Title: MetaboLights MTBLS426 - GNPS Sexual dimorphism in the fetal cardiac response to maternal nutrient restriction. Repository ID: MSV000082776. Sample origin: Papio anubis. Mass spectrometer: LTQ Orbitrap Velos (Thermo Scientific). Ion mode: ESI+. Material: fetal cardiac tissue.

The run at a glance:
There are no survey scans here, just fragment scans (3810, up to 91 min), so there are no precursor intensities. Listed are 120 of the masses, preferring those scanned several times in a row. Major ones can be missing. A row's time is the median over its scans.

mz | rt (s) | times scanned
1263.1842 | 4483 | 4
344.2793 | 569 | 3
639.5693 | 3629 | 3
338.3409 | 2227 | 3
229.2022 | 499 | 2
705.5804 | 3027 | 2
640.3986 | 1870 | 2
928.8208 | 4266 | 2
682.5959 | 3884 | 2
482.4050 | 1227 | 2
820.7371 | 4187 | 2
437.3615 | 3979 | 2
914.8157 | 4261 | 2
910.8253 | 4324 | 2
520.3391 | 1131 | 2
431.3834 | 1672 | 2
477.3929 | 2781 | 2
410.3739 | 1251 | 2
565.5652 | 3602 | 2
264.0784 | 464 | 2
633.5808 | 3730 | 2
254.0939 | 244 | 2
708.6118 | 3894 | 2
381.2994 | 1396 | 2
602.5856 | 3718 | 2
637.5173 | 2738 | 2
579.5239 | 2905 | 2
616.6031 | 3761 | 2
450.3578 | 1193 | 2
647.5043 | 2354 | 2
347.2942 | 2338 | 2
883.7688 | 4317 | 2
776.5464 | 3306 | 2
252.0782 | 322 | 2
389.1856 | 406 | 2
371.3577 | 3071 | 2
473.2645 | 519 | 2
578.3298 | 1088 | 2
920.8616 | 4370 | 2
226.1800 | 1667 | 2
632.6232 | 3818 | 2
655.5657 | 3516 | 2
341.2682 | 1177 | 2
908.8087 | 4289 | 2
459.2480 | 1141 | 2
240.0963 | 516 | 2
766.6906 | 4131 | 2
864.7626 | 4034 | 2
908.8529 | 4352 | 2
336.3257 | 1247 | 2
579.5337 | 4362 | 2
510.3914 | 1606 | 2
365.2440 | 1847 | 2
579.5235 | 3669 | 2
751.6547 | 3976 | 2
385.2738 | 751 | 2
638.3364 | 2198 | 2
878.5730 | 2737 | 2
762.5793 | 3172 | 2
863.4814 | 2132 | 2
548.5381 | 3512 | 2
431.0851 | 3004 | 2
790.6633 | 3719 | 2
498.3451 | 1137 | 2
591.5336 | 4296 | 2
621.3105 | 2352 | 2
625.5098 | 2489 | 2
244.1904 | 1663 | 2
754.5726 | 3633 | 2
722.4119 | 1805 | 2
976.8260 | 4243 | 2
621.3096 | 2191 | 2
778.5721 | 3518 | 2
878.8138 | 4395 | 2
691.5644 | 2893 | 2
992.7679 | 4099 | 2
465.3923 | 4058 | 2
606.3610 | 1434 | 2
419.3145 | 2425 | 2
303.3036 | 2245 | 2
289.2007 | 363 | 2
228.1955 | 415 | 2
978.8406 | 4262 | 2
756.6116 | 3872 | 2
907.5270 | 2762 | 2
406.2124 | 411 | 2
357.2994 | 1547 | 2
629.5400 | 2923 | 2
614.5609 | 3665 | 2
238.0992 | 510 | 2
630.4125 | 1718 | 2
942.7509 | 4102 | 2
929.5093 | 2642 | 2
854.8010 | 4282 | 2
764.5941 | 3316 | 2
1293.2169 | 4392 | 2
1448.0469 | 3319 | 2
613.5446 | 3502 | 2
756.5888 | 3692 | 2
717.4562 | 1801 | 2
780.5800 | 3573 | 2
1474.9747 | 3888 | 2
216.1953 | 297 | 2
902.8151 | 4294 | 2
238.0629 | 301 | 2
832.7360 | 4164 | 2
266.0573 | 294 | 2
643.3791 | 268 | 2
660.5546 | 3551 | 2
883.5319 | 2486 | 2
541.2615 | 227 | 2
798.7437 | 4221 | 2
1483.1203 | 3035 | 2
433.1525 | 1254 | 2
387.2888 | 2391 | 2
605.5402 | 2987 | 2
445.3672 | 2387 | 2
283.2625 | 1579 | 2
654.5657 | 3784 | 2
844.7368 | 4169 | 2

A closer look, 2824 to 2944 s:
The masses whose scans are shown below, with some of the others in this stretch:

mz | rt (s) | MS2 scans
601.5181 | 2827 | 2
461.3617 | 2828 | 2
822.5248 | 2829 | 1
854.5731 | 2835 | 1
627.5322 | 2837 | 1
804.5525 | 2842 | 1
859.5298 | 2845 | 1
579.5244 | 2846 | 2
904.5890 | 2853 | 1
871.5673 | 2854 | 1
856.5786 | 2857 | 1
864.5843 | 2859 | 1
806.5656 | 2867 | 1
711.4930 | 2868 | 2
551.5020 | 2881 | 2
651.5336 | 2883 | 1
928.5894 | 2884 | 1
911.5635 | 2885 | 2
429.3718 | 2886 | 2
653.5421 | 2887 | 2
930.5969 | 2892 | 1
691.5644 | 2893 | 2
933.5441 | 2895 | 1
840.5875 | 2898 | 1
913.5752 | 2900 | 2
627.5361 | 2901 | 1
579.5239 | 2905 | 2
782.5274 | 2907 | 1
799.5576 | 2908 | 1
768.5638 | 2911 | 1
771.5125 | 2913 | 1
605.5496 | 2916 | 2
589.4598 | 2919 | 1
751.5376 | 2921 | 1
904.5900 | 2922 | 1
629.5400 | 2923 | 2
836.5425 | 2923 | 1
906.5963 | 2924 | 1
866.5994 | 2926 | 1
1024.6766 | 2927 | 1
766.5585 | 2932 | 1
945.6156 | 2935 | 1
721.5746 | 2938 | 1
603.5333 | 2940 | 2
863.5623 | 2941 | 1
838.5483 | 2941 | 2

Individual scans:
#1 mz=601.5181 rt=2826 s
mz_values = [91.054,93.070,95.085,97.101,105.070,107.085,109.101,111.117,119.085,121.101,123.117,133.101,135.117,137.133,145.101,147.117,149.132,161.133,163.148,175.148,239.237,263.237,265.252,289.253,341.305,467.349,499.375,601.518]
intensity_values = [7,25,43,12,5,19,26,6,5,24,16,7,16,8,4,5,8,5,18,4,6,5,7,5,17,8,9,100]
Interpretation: Peaks explained: 109.101 C8H13+, 95.085 C7H11+, 93.070 C7H9+. Likely formula C39H70O5 ([M+H-H2O]+, ion C39H69O4+). Confidence 0.95.

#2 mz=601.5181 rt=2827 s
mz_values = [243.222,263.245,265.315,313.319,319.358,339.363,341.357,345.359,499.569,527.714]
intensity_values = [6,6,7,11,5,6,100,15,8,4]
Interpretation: The ion is C39H69O4+. This scan alone may not settle the call. Some main peaks are unassigned, so the spectrum may be mixed.

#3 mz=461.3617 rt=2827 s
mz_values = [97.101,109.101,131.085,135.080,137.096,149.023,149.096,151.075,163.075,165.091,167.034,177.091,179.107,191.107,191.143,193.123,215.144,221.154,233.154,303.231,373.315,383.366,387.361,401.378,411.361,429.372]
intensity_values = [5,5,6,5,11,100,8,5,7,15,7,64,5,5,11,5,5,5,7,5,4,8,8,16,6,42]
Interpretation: Fragment formulas: 177.091 C11H13O2+, 149.023 C8H5O3+. Best ion formula, uncertain: C29H49O4+. Confidence 0.83.

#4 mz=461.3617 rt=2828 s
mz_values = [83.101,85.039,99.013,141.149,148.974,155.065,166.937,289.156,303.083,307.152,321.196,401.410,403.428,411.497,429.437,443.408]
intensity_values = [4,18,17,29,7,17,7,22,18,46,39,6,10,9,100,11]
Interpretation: Best ion formula, uncertain: C29H49O4+. This scan alone may not settle the call. Some main peaks are unassigned, so the spectrum may be mixed.

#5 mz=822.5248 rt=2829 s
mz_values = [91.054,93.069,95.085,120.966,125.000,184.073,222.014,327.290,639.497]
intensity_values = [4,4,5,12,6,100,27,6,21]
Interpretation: Assigned ions: 327.290 C20H39O3+, 184.073 C5H15NO4P+, 125.000 C2H6O4P+, 95.085 C7H11+, 93.069 C7H9+, 91.054 C7H7+. Likely formula C45H76NO10P ([M+H]+, ion C45H77NO10P+). Confidence 0.91.

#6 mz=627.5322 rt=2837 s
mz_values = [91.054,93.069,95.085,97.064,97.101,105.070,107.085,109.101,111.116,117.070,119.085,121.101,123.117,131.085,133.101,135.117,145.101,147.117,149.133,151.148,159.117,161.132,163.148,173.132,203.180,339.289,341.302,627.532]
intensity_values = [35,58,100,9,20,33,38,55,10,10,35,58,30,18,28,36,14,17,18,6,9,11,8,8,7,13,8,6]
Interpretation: Likely formula C41H72O5 ([M+H-H2O]+, ion C41H71O4+). Confidence 0.94.

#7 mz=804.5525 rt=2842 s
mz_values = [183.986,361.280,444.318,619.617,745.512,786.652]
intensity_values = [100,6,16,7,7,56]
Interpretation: Best ion formula, uncertain: C46H79NO8P+.

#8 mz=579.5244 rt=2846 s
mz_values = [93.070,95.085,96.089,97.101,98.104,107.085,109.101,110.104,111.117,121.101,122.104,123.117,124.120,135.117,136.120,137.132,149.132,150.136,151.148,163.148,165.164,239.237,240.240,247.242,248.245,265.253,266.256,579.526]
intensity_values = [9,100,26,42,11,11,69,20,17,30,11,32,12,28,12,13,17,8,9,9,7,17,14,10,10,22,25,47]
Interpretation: By mass alone: 123.117 C9H15+, 121.101 C9H13+, 109.101 C8H13+, 97.101 C7H13+, 95.085 C7H11+.

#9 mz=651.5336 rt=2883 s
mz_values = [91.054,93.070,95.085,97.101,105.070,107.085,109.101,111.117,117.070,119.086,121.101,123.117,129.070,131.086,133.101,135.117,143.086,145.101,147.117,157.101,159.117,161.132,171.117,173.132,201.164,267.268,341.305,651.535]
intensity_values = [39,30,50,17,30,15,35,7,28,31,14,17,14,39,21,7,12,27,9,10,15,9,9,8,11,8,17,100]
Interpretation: Peaks explained: 131.086 C10H11+, 95.085 C7H11+, 91.054 C7H7+. The ion is C43H71O4+. Confidence 0.97.

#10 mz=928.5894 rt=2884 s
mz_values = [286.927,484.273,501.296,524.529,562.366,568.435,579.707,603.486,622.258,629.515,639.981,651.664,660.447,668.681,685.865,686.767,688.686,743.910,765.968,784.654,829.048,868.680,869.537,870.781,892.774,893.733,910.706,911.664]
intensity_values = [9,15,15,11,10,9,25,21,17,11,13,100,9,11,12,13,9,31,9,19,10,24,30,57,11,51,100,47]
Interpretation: Best ion formula, uncertain: C49H87NO13P+. Some main peaks are unassigned, so the spectrum may be mixed.

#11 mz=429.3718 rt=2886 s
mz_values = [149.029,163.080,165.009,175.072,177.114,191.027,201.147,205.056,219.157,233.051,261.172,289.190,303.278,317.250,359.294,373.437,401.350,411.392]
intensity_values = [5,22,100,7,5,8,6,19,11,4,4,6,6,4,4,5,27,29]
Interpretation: The ion is C29H49O2+. This scan alone may not settle the call. Some main peaks are unassigned, so the spectrum may be mixed.

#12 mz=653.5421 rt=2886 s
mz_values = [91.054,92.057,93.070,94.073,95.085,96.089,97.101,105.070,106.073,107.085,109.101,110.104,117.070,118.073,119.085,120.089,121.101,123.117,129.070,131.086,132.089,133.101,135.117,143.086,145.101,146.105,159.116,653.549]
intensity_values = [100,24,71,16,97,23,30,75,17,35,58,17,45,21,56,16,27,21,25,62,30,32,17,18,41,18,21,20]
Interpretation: By mass alone: 131.086 C10H11+, 105.070 C8H9+, 95.085 C7H11+, 93.070 C7H9+, 91.054 C7H7+.

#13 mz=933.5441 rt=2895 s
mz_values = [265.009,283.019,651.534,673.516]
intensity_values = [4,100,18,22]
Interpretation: [M+Na]+ of PI 40:6, C49H83O13P. Confidence 0.98.

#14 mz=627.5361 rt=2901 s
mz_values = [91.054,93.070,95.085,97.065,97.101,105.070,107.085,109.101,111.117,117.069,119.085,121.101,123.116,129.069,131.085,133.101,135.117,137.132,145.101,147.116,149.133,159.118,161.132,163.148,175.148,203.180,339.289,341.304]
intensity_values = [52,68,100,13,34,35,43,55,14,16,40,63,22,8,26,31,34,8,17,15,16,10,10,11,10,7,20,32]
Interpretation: Assigned ions: 121.101 C9H13+, 109.101 C8H13+, 107.085 C8H11+, 95.085 C7H11+, 93.070 C7H9+, 91.054 C7H7+. Likely formula C41H72O5 ([M+H-H2O]+, ion C41H71O4+). Confidence 0.93. Likely class: Glycerolipids.

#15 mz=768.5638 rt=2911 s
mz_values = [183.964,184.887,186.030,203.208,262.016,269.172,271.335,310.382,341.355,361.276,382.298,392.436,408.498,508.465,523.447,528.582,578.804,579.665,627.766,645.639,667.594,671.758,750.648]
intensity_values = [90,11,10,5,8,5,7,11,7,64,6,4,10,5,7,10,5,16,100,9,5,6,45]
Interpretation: Best ion formula, uncertain: C40H81NO10P+. The selected precursor is its M+2 isotope peak.

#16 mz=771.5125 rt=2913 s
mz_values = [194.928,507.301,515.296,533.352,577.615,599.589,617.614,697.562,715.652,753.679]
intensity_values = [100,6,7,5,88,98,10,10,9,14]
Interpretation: Best ion formula, uncertain: C40H77NaO10P+. This scan alone may not settle the call. Some main peaks are unassigned, so the spectrum may be mixed.

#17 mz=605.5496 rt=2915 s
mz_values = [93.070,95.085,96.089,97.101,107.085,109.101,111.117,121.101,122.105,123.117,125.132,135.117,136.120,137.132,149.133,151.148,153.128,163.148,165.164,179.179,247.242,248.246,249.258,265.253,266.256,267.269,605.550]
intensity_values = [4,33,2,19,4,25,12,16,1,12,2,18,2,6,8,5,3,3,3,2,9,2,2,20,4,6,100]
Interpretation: Fragment formulas: 265.253 C18H33O+, 109.101 C8H13+, 95.085 C7H11+. Likely formula C39H74O5 ([M+H-H2O]+, ion C39H73O4+). Confidence 0.95.

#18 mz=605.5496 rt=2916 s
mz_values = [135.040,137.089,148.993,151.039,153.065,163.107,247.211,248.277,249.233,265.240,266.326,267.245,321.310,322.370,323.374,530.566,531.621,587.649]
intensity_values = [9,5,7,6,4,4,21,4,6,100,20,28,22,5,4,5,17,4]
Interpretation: The ion is C39H73O4+. This scan alone may not settle the call. Some main peaks are unassigned, so the spectrum may be mixed.

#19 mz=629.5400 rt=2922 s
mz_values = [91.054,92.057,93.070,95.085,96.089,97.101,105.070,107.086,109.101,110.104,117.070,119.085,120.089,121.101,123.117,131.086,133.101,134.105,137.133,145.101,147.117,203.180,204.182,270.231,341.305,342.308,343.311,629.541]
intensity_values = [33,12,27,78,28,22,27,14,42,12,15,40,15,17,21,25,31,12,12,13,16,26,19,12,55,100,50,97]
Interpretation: Best ion formula, uncertain: C41H71O4+. The selected precursor is its M+2 isotope peak. Confidence 0.51.

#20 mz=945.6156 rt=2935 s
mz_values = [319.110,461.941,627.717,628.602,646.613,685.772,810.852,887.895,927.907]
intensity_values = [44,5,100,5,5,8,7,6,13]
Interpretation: Best ion formula, uncertain: C49H90N2O13P+. This ion alone may not settle the call. Some main peaks are unassigned, so the spectrum may be mixed.

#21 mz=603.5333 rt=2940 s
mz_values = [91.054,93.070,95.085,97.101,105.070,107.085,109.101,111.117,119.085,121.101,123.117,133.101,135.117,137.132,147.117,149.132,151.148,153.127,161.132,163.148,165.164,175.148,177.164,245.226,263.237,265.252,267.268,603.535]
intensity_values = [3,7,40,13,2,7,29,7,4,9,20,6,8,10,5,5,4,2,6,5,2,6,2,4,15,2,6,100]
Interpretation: Assigned ions: 263.237 C18H31O+, 137.132 C10H17+, 123.117 C9H15+, 109.101 C8H13+, 97.101 C7H13+, 95.085 C7H11+. Likely formula C39H72O5 ([M+H-H2O]+, ion C39H71O4+). Confidence 0.92.

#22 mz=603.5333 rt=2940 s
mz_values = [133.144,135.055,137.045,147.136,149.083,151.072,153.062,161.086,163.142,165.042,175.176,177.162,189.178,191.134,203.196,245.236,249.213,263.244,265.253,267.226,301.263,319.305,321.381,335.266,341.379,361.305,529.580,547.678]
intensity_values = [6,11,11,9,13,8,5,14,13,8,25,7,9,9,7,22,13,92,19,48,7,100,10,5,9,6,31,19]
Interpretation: Peaks explained: 341.379 C23H49O+, 265.253 C18H33O+. Best ion formula, uncertain: C39H71O4+. Some main peaks are unassigned, so the spectrum may be mixed.

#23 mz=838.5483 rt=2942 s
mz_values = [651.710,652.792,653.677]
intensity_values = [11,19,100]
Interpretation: Best ion formula, uncertain: C46H79NO10P+. The selected precursor is its M+2 isotope peak.

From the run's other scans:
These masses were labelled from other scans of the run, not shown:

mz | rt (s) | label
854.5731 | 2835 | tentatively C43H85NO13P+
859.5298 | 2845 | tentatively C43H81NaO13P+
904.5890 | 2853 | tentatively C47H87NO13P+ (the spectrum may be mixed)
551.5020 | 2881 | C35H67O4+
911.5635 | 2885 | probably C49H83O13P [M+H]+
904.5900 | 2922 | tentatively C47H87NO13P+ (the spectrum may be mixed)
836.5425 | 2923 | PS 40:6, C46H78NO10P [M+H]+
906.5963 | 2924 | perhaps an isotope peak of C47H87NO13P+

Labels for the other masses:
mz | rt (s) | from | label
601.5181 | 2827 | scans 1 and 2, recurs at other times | probably C39H70O5 [M+H-H2O]+ (perhaps background, or a peak's tail)
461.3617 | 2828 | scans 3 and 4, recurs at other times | tentatively C29H49O4+ (perhaps background, or a peak's tail)
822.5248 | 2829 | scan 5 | probably C45H76NO10P [M+H]+
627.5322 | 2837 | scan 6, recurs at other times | probably C41H72O5 [M+H-H2O]+ (perhaps background, or a peak's tail)
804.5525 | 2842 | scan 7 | tentatively C46H79NO8P+
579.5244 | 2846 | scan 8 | no label
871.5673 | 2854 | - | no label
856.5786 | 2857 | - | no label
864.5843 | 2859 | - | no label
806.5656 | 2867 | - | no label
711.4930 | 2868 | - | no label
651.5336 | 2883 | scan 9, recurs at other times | C43H71O4+ (perhaps background, or a peak's tail)
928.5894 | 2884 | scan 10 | tentatively C49H87NO13P+ (the spectrum may be mixed)
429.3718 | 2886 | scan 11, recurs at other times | probably C29H49O2+ (the spectrum may be mixed) (perhaps background, or a peak's tail)
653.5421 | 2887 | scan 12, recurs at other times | no label (perhaps background, or a peak's tail)
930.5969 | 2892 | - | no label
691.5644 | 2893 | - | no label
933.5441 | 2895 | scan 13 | PI 40:6, C49H83O13P [M+Na]+
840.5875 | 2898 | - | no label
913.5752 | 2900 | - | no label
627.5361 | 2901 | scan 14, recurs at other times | probably C41H72O5 [M+H-H2O]+ (perhaps background, or a peak's tail)
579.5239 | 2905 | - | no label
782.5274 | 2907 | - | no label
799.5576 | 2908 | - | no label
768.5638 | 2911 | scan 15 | perhaps an isotope peak of C40H81NO10P+
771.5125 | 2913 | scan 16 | tentatively C40H77NaO10P+ (the spectrum may be mixed)
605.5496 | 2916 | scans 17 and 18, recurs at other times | probably C39H74O5 [M+H-H2O]+ (perhaps background, or a peak's tail)
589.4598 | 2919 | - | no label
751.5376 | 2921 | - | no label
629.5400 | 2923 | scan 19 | perhaps an isotope peak of C41H71O4+
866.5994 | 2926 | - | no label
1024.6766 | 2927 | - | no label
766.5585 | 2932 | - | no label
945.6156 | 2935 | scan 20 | tentatively C49H90N2O13P+ (the spectrum may be mixed)
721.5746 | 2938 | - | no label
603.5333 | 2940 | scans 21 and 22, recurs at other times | probably C39H72O5 [M+H-H2O]+ (perhaps background, or a peak's tail)
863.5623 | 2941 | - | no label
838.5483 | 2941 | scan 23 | perhaps an isotope peak of C46H79NO10P+